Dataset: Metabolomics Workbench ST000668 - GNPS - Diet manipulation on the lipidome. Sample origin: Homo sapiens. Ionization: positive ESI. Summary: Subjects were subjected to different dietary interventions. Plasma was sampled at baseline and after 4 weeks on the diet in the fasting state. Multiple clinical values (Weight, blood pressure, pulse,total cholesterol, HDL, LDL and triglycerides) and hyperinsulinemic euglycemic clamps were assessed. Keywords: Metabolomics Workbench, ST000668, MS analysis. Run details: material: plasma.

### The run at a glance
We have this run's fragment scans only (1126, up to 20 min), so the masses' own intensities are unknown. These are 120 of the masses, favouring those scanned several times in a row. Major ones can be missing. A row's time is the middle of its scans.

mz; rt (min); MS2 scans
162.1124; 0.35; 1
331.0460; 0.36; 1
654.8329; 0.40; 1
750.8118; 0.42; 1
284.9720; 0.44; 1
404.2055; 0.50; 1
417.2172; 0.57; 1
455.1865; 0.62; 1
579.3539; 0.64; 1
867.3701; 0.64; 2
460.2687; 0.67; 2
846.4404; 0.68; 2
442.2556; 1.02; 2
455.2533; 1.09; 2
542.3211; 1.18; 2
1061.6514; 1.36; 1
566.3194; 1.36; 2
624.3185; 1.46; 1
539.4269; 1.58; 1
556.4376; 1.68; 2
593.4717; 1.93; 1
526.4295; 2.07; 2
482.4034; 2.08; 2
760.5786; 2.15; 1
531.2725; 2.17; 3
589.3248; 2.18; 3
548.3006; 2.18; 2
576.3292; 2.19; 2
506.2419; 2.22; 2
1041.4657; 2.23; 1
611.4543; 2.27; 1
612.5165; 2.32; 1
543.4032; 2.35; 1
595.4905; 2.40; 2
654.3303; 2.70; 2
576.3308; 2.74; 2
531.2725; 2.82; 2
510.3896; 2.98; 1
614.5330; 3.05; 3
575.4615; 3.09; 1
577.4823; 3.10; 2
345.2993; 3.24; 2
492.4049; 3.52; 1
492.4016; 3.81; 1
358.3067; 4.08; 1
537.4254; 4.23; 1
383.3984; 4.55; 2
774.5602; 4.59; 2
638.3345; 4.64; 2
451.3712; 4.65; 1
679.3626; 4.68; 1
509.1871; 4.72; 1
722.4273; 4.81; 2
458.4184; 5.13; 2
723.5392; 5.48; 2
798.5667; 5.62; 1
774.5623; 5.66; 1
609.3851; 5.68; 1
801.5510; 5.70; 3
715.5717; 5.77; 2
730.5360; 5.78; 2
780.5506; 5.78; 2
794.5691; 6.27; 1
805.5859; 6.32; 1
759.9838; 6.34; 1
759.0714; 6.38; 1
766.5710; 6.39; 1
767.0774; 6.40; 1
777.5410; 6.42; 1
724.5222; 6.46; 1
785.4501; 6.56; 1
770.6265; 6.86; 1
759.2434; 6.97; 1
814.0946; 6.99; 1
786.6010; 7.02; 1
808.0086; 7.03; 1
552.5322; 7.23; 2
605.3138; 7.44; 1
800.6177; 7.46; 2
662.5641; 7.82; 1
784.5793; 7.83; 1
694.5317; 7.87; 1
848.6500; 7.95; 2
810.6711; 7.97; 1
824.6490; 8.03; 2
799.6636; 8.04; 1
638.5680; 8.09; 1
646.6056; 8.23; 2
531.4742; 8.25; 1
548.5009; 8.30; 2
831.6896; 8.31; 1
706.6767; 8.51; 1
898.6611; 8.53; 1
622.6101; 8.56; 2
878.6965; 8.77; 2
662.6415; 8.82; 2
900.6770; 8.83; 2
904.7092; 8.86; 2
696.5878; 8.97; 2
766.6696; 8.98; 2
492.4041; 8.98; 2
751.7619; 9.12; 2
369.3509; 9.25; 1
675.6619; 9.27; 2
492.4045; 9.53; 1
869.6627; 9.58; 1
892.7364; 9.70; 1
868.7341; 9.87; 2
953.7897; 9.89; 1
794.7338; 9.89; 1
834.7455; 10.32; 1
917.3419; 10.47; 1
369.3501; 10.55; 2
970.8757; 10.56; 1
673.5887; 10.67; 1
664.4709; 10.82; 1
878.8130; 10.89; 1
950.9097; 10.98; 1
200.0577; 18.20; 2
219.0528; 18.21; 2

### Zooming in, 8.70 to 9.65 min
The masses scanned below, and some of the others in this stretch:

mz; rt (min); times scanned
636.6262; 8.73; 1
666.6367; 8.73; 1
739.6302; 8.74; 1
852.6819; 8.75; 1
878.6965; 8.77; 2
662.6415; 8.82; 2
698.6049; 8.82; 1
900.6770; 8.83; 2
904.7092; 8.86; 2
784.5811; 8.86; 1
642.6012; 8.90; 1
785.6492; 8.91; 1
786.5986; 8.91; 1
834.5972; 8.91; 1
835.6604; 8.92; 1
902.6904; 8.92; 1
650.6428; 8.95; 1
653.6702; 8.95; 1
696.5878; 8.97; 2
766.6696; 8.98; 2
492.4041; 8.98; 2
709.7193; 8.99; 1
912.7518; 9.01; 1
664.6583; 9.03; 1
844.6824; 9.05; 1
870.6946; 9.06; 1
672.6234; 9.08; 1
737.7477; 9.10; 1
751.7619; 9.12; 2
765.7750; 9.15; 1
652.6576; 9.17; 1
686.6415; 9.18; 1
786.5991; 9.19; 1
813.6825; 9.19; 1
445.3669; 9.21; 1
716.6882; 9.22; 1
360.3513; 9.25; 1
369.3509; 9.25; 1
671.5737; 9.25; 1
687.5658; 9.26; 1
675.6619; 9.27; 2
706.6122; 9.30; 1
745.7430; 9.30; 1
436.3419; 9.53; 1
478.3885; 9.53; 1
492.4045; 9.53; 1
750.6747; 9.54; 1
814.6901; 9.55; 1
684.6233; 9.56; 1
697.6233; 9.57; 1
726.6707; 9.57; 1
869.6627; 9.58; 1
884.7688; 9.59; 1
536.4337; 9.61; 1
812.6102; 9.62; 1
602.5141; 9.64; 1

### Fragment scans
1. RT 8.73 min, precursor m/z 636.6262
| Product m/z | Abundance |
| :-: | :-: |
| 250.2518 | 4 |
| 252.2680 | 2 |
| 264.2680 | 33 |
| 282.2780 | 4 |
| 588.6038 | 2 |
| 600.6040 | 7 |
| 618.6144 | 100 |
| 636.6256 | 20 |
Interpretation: ceramide; Cer 18:1;O2/23:0; C41H81NO3; [M+H]+.
Peak assignments:
m/z 250.2518 C17H32N+
m/z 264.2680 C18H34N+
m/z 600.6040 C41H78NO+ loss of 2 H2O
m/z 618.6144 C41H80NO2+ loss of H2O
m/z 636.6256 precursor

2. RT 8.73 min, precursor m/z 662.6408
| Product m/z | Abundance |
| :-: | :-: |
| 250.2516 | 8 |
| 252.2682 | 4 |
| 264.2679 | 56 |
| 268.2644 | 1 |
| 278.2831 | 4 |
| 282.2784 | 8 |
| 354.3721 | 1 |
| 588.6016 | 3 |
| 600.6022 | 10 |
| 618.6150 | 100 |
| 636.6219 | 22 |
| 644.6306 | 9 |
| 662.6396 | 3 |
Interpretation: Level 3: Cer 18:1;O2/25:1 | C43H83NO3 | [M+H]+.
Peak assignments:
m/z 250.2516 C17H32N+
m/z 264.2679 C18H34N+
m/z 282.2784 C18H36NO+
m/z 618.6150 C41H80NO2+ loss of C2H4O
m/z 644.6306 C43H82NO2+ loss of H2O
m/z 662.6396 precursor

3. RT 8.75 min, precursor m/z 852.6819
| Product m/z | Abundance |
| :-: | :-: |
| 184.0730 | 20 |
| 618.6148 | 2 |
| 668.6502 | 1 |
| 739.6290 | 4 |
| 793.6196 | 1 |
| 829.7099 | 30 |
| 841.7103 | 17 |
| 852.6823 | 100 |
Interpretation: ether phosphatidylcholine; PC O-42:4; C50H94NO7P; [M+H]+. Sum composition; the individual chains are not resolved.
Peak assignments:
m/z 184.0730 C5H15NO4P+
m/z 618.6148 C41H80NO2+
m/z 852.6823 precursor

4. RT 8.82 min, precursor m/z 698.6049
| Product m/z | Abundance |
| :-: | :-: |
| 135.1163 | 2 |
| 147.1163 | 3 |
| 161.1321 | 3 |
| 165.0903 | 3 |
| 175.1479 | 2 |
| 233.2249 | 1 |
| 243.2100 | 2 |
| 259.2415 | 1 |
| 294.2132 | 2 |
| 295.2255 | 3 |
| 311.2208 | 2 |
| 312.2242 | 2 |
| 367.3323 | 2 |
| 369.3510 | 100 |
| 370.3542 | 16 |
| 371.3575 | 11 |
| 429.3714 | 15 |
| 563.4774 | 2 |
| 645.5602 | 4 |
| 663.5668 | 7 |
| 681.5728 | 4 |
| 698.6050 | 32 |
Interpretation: C45H80NO4+; most likely C45H76O4 as [M+NH4]+. No structure assigned. (p = 0.93). Likely class: Steroids and steroid derivatives.
Peak assignments:
m/z 369.3510 C27H45+
m/z 429.3714 C29H49O2+
m/z 663.5668 C45H75O3+ loss of H2O + NH3
m/z 698.6050 precursor

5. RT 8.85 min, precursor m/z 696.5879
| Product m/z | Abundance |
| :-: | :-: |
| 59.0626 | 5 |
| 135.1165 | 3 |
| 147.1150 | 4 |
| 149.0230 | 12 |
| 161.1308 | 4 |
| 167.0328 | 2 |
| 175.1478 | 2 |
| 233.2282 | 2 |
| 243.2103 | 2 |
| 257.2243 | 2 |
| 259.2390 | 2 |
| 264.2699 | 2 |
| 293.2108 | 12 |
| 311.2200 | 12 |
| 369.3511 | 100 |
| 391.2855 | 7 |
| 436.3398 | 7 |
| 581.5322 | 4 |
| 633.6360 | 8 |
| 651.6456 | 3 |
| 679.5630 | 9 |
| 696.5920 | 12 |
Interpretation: C45H78NO4+; most likely C45H74O4 as [M+NH4]+. No structure assigned. (p = 0.96). Likely class: Steroids and steroid derivatives.
Peak assignments:
m/z 149.0230 C8H5O3+
m/z 293.2108 C18H29O3+
m/z 311.2200 C18H31O4+
m/z 369.3511 C27H45+
m/z 391.2855 C24H39O4+
m/z 436.3398 C26H46NO4+
m/z 581.5322 C40H69O2+
m/z 679.5630 C45H75O4+ loss of NH3
m/z 696.5920 precursor

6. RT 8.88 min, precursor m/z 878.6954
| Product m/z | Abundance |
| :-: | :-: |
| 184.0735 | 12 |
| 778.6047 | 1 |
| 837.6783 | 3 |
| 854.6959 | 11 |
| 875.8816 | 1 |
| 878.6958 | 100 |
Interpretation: Lipid: PC O-44:5 (C52H96NO7P, [M+H]+). Sum composition; the individual chains are not resolved.
Peak assignments:
m/z 184.0735 C5H15NO4P+
m/z 778.6047 C46H85NO6P+
m/z 878.6958 precursor

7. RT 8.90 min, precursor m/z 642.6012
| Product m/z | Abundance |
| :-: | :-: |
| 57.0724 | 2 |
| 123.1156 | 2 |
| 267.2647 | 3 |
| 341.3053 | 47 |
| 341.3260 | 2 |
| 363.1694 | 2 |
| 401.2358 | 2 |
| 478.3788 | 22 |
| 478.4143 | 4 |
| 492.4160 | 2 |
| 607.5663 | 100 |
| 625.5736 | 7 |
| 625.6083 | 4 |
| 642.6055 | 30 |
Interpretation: Level 3: DG 18:0_18:0 | C39H76O5 | [M+NH4]+. The spectrum gives chain length, not branching or attachment site.
Peak assignments:
m/z 341.3053 C21H41O3+
m/z 607.5663 C39H75O4+ loss of H2O + NH3
m/z 625.5736 C39H77O5+ loss of NH3
m/z 642.6055 precursor

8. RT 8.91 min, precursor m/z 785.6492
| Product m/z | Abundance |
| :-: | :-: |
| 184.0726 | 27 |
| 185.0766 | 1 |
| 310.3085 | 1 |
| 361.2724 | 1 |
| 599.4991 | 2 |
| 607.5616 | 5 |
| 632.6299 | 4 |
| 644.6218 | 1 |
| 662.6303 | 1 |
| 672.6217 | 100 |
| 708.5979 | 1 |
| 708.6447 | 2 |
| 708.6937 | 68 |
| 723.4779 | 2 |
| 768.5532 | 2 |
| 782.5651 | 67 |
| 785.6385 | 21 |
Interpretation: Probably SM 40:2;O2, C45H89N2O6P, as [M+H]+.

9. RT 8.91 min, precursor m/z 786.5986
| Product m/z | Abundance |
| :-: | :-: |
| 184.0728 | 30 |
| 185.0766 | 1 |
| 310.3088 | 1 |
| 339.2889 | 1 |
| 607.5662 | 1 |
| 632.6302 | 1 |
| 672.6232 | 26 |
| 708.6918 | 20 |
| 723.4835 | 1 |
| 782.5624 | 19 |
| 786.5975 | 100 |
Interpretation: Level 3: PC 36:2 | C44H84NO8P | [M+H]+.
Peak assignments:
m/z 184.0728 C5H15NO4P+
m/z 786.5975 precursor

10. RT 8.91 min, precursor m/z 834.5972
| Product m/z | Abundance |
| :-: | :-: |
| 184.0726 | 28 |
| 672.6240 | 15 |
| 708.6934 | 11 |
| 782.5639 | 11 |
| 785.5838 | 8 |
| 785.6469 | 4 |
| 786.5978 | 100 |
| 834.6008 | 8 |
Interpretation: Tentative composition C48H85NO8P+.

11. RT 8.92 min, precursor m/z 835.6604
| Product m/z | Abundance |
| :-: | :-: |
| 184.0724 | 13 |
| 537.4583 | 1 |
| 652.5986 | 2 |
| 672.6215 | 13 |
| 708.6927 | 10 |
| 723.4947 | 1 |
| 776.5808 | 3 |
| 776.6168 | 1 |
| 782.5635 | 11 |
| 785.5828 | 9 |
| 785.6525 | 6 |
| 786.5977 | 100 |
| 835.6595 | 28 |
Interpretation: Tentative composition C47H93N2NaO6P+. This ion alone may not settle the call.

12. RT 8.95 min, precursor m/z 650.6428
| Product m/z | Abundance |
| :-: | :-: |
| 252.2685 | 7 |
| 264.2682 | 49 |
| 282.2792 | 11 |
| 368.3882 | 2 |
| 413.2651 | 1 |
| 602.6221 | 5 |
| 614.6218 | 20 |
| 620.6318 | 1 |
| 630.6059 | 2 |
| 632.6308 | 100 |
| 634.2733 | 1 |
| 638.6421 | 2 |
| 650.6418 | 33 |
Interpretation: [M+H]+ of Cer 18:1;O2/24:0, C42H83NO3 (rule-based lipid annotation).
Peak assignments:
m/z 252.2685 C17H34N+
m/z 264.2682 C18H34N+
m/z 282.2792 C18H36NO+
m/z 602.6221 C41H80NO+ loss of CH4O2
m/z 614.6218 C42H80NO+ loss of 2 H2O
m/z 632.6308 C42H82NO2+ loss of H2O
m/z 650.6418 precursor

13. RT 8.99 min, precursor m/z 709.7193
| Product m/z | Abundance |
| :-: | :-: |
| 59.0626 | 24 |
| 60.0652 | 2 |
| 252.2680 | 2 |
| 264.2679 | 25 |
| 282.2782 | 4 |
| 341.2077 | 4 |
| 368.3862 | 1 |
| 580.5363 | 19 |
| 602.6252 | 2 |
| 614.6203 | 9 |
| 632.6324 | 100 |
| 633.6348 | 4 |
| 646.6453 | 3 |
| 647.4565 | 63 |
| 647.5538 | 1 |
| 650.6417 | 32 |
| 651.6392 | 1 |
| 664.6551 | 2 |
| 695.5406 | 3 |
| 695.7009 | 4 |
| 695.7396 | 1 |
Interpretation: A weak lead: Cer 45:1;O2, C45H89NO3, [M+NH4]+. (p = 0.54).
Peak assignments:
m/z 264.2679 C18H34N+
m/z 282.2782 C18H36NO+
m/z 614.6203 C42H80NO+
m/z 632.6324 C42H82NO2+
m/z 650.6417 C42H84NO3+ loss of C3H9N

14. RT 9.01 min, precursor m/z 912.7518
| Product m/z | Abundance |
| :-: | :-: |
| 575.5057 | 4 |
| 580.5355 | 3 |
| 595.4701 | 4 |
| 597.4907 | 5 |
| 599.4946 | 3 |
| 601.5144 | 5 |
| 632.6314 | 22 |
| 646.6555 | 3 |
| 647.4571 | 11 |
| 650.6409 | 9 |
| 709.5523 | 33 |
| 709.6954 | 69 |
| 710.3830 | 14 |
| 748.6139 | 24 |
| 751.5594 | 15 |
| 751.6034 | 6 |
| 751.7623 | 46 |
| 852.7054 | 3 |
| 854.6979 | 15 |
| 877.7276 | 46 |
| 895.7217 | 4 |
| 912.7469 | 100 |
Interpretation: Tentative composition C57H100NO7+. What was isolated is the M+2 isotope of that ion.

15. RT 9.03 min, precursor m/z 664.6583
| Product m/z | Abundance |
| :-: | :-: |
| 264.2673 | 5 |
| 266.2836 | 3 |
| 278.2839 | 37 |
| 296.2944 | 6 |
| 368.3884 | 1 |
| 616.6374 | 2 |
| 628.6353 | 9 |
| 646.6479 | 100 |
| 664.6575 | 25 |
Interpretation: Composition C43H86NO3+; not identified further. (p = 1.00). Likely class: Sphingolipids.
Peak assignments:
m/z 264.2673 C18H34N+
m/z 278.2839 C19H36N+
m/z 296.2944 C19H38NO+
m/z 628.6353 C43H82NO+ loss of 2 H2O
m/z 646.6479 C43H84NO2+ loss of H2O
m/z 664.6575 precursor

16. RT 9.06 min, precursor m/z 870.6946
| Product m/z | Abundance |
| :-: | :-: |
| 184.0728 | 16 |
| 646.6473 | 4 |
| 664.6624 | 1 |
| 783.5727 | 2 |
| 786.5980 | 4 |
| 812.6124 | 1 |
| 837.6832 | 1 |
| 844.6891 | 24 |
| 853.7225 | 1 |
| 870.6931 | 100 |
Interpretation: Fragments are those of a phosphatidylcholine. Mass fits PC 42:2, C50H96NO8P, as [M+H]+. Only the total of carbons and double bonds is known.
Peak assignments:
m/z 184.0728 C5H15NO4P+
m/z 646.6473 C43H84NO2+
m/z 786.5980 C44H85NO8P+ loss of C6H12
m/z 812.6124 C46H87NO8P+ loss of C4H10
m/z 870.6931 precursor

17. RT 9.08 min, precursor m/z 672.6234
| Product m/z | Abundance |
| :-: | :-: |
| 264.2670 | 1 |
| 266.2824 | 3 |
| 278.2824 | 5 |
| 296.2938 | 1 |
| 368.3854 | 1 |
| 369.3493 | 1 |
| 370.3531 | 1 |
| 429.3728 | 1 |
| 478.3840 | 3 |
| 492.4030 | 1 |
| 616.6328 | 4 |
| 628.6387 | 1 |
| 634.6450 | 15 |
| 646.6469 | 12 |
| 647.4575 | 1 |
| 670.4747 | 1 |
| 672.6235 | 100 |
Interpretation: Composition C42H83NNaO3+; not identified further. This scan alone may not settle the call.

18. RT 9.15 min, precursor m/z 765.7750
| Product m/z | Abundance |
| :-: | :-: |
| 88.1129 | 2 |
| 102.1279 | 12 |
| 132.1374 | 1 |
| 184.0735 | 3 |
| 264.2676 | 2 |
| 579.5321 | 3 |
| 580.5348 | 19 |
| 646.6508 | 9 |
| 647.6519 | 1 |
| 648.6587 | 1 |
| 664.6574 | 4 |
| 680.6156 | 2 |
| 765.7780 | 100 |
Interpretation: Small ions: 132.1374 C7H18NO+, 102.1279 C6H16N+, 88.1129 C5H14N+. Formula: undetermined. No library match.

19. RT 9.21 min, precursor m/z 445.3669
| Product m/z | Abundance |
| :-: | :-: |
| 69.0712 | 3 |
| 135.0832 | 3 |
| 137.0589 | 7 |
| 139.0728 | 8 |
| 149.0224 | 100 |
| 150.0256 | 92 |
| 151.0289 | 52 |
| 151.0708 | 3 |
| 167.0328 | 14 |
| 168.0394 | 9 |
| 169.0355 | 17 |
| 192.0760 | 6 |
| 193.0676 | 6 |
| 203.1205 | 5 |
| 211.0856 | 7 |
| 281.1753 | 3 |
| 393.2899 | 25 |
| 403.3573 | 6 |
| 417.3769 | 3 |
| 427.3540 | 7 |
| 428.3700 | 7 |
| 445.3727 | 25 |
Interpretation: Tentative composition C29H49O3+. Much of the strong signal is not assigned to this ion.

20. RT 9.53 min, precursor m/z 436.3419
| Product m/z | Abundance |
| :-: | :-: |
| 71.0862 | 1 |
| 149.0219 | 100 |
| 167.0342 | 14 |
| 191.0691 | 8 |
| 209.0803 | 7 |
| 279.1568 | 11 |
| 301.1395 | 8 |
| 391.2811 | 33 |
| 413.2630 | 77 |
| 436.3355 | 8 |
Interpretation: Composition C26H46NO4+; not identified further. This scan alone may not settle the call.

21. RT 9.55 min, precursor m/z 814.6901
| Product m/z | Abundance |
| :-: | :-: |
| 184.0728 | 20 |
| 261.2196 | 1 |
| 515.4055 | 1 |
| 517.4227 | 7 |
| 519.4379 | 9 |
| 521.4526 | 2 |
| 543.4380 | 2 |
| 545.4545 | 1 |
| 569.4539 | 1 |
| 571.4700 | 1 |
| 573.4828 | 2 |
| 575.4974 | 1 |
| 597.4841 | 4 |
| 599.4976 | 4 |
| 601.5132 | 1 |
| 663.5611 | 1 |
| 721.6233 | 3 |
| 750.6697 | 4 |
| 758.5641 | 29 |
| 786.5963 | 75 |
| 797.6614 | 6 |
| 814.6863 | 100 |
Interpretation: Tentative composition C51H92NO6+.

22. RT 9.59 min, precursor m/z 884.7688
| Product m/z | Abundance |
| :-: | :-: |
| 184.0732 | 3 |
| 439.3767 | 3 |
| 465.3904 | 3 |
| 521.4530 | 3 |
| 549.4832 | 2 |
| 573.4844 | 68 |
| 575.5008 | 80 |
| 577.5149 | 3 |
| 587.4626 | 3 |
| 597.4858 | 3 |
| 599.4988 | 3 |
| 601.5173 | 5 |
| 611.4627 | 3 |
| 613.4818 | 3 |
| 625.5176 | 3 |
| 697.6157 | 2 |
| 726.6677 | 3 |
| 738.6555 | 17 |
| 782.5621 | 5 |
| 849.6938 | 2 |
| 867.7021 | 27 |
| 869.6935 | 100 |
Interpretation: triacylglycerol; TG 53:5; C56H98O6; [M+NH4]+. Only the total of carbons and double bonds is known.
Peak assignments:
m/z 573.4844 C37H65O4+
m/z 575.5008 C37H67O4+
m/z 601.5173 C39H69O4+
m/z 738.6555 C45H88NO6+

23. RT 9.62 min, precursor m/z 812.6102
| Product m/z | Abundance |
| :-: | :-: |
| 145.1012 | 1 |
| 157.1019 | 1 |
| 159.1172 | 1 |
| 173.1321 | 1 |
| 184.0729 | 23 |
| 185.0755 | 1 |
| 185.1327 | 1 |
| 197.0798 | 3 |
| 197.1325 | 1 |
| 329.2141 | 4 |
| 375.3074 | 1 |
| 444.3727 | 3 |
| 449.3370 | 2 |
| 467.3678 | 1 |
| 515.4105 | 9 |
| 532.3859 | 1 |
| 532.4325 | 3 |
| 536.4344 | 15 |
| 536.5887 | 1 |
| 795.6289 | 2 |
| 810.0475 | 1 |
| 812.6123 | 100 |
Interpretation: Fragments are those of a phosphatidylcholine. Mass fits PC 38:3, C46H86NO8P, as [M+H]+.
Peak assignments:
m/z 173.1321 C13H17+
m/z 184.0729 C5H15NO4P+
m/z 197.0798 C10H13O4+
m/z 329.2141 C24H27N+•
m/z 449.3370 C24H50O5P+
m/z 515.4105 C33H55O4+
m/z 536.4344 C33H61O3P+•
m/z 812.6123 precursor

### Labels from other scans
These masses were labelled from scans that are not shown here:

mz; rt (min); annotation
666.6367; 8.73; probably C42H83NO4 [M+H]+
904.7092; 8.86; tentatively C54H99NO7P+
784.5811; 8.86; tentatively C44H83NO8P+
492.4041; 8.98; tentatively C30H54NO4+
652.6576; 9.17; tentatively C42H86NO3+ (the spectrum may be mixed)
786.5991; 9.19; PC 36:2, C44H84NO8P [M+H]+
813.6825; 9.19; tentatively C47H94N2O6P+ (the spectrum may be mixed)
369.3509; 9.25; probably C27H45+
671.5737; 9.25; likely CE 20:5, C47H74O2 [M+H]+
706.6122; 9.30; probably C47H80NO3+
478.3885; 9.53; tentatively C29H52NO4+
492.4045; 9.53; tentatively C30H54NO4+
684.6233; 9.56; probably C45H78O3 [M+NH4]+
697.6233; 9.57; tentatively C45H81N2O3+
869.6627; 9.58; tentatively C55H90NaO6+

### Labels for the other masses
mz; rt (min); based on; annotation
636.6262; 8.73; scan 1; Cer 18:1;O2/23:0, C41H81NO3 [M+H]+
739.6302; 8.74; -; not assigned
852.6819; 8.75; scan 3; PC O-42:4, C50H94NO7P [M+H]+
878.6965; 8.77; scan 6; PC O-44:5, C52H96NO7P [M+H]+
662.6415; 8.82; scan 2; Cer 18:1;O2/25:1, C43H83NO3 [M+H]+
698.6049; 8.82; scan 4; probably C45H76O4 [M+NH4]+
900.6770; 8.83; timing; probably [M+Na]+ of the molecule that gives 878.6965 (PC O-44:5)
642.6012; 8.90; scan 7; DG 18:0_18:0, C39H76O5 [M+NH4]+
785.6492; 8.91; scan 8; likely SM 40:2;O2, C45H89N2O6P [M+H]+
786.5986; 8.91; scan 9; PC 36:2, C44H84NO8P [M+H]+
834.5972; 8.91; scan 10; tentatively C48H85NO8P+
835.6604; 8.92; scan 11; tentatively C47H93N2NaO6P+
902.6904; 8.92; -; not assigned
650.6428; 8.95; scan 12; Cer 18:1;O2/24:0, C42H83NO3 [M+H]+
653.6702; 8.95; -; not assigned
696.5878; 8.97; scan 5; probably C45H74O4 [M+NH4]+
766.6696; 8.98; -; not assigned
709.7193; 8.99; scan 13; tentatively Cer 45:1;O2, C45H89NO3 [M+NH4]+
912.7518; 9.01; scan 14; perhaps an isotope peak of C57H100NO7+
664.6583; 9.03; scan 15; C43H86NO3+
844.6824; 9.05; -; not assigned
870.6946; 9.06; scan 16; PC 42:2, C50H96NO8P [M+H]+
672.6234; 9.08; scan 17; probably C42H83NNaO3+
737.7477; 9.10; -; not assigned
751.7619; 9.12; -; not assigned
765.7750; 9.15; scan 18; not assigned
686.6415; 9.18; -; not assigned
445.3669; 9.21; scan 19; tentatively C29H49O3+ (the spectrum may be mixed)
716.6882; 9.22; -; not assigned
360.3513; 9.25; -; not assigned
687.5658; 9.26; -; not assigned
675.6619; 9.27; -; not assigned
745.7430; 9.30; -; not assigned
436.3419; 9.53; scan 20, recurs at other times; probably C26H46NO4+ (perhaps background, or a peak's tail)
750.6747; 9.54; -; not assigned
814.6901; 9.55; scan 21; tentatively C51H92NO6+
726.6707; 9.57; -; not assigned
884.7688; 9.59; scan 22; TG 53:5, C56H98O6 [M+NH4]+
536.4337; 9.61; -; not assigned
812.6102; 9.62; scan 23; PC 38:3, C46H86NO8P [M+H]+
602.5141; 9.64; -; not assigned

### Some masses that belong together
- At 8.77 min, 2 masses probably come from one molecule, PC O-44:5 (C52H96NO7P): 878.6965 [M+H]+ and 900.6770 [M+Na]+.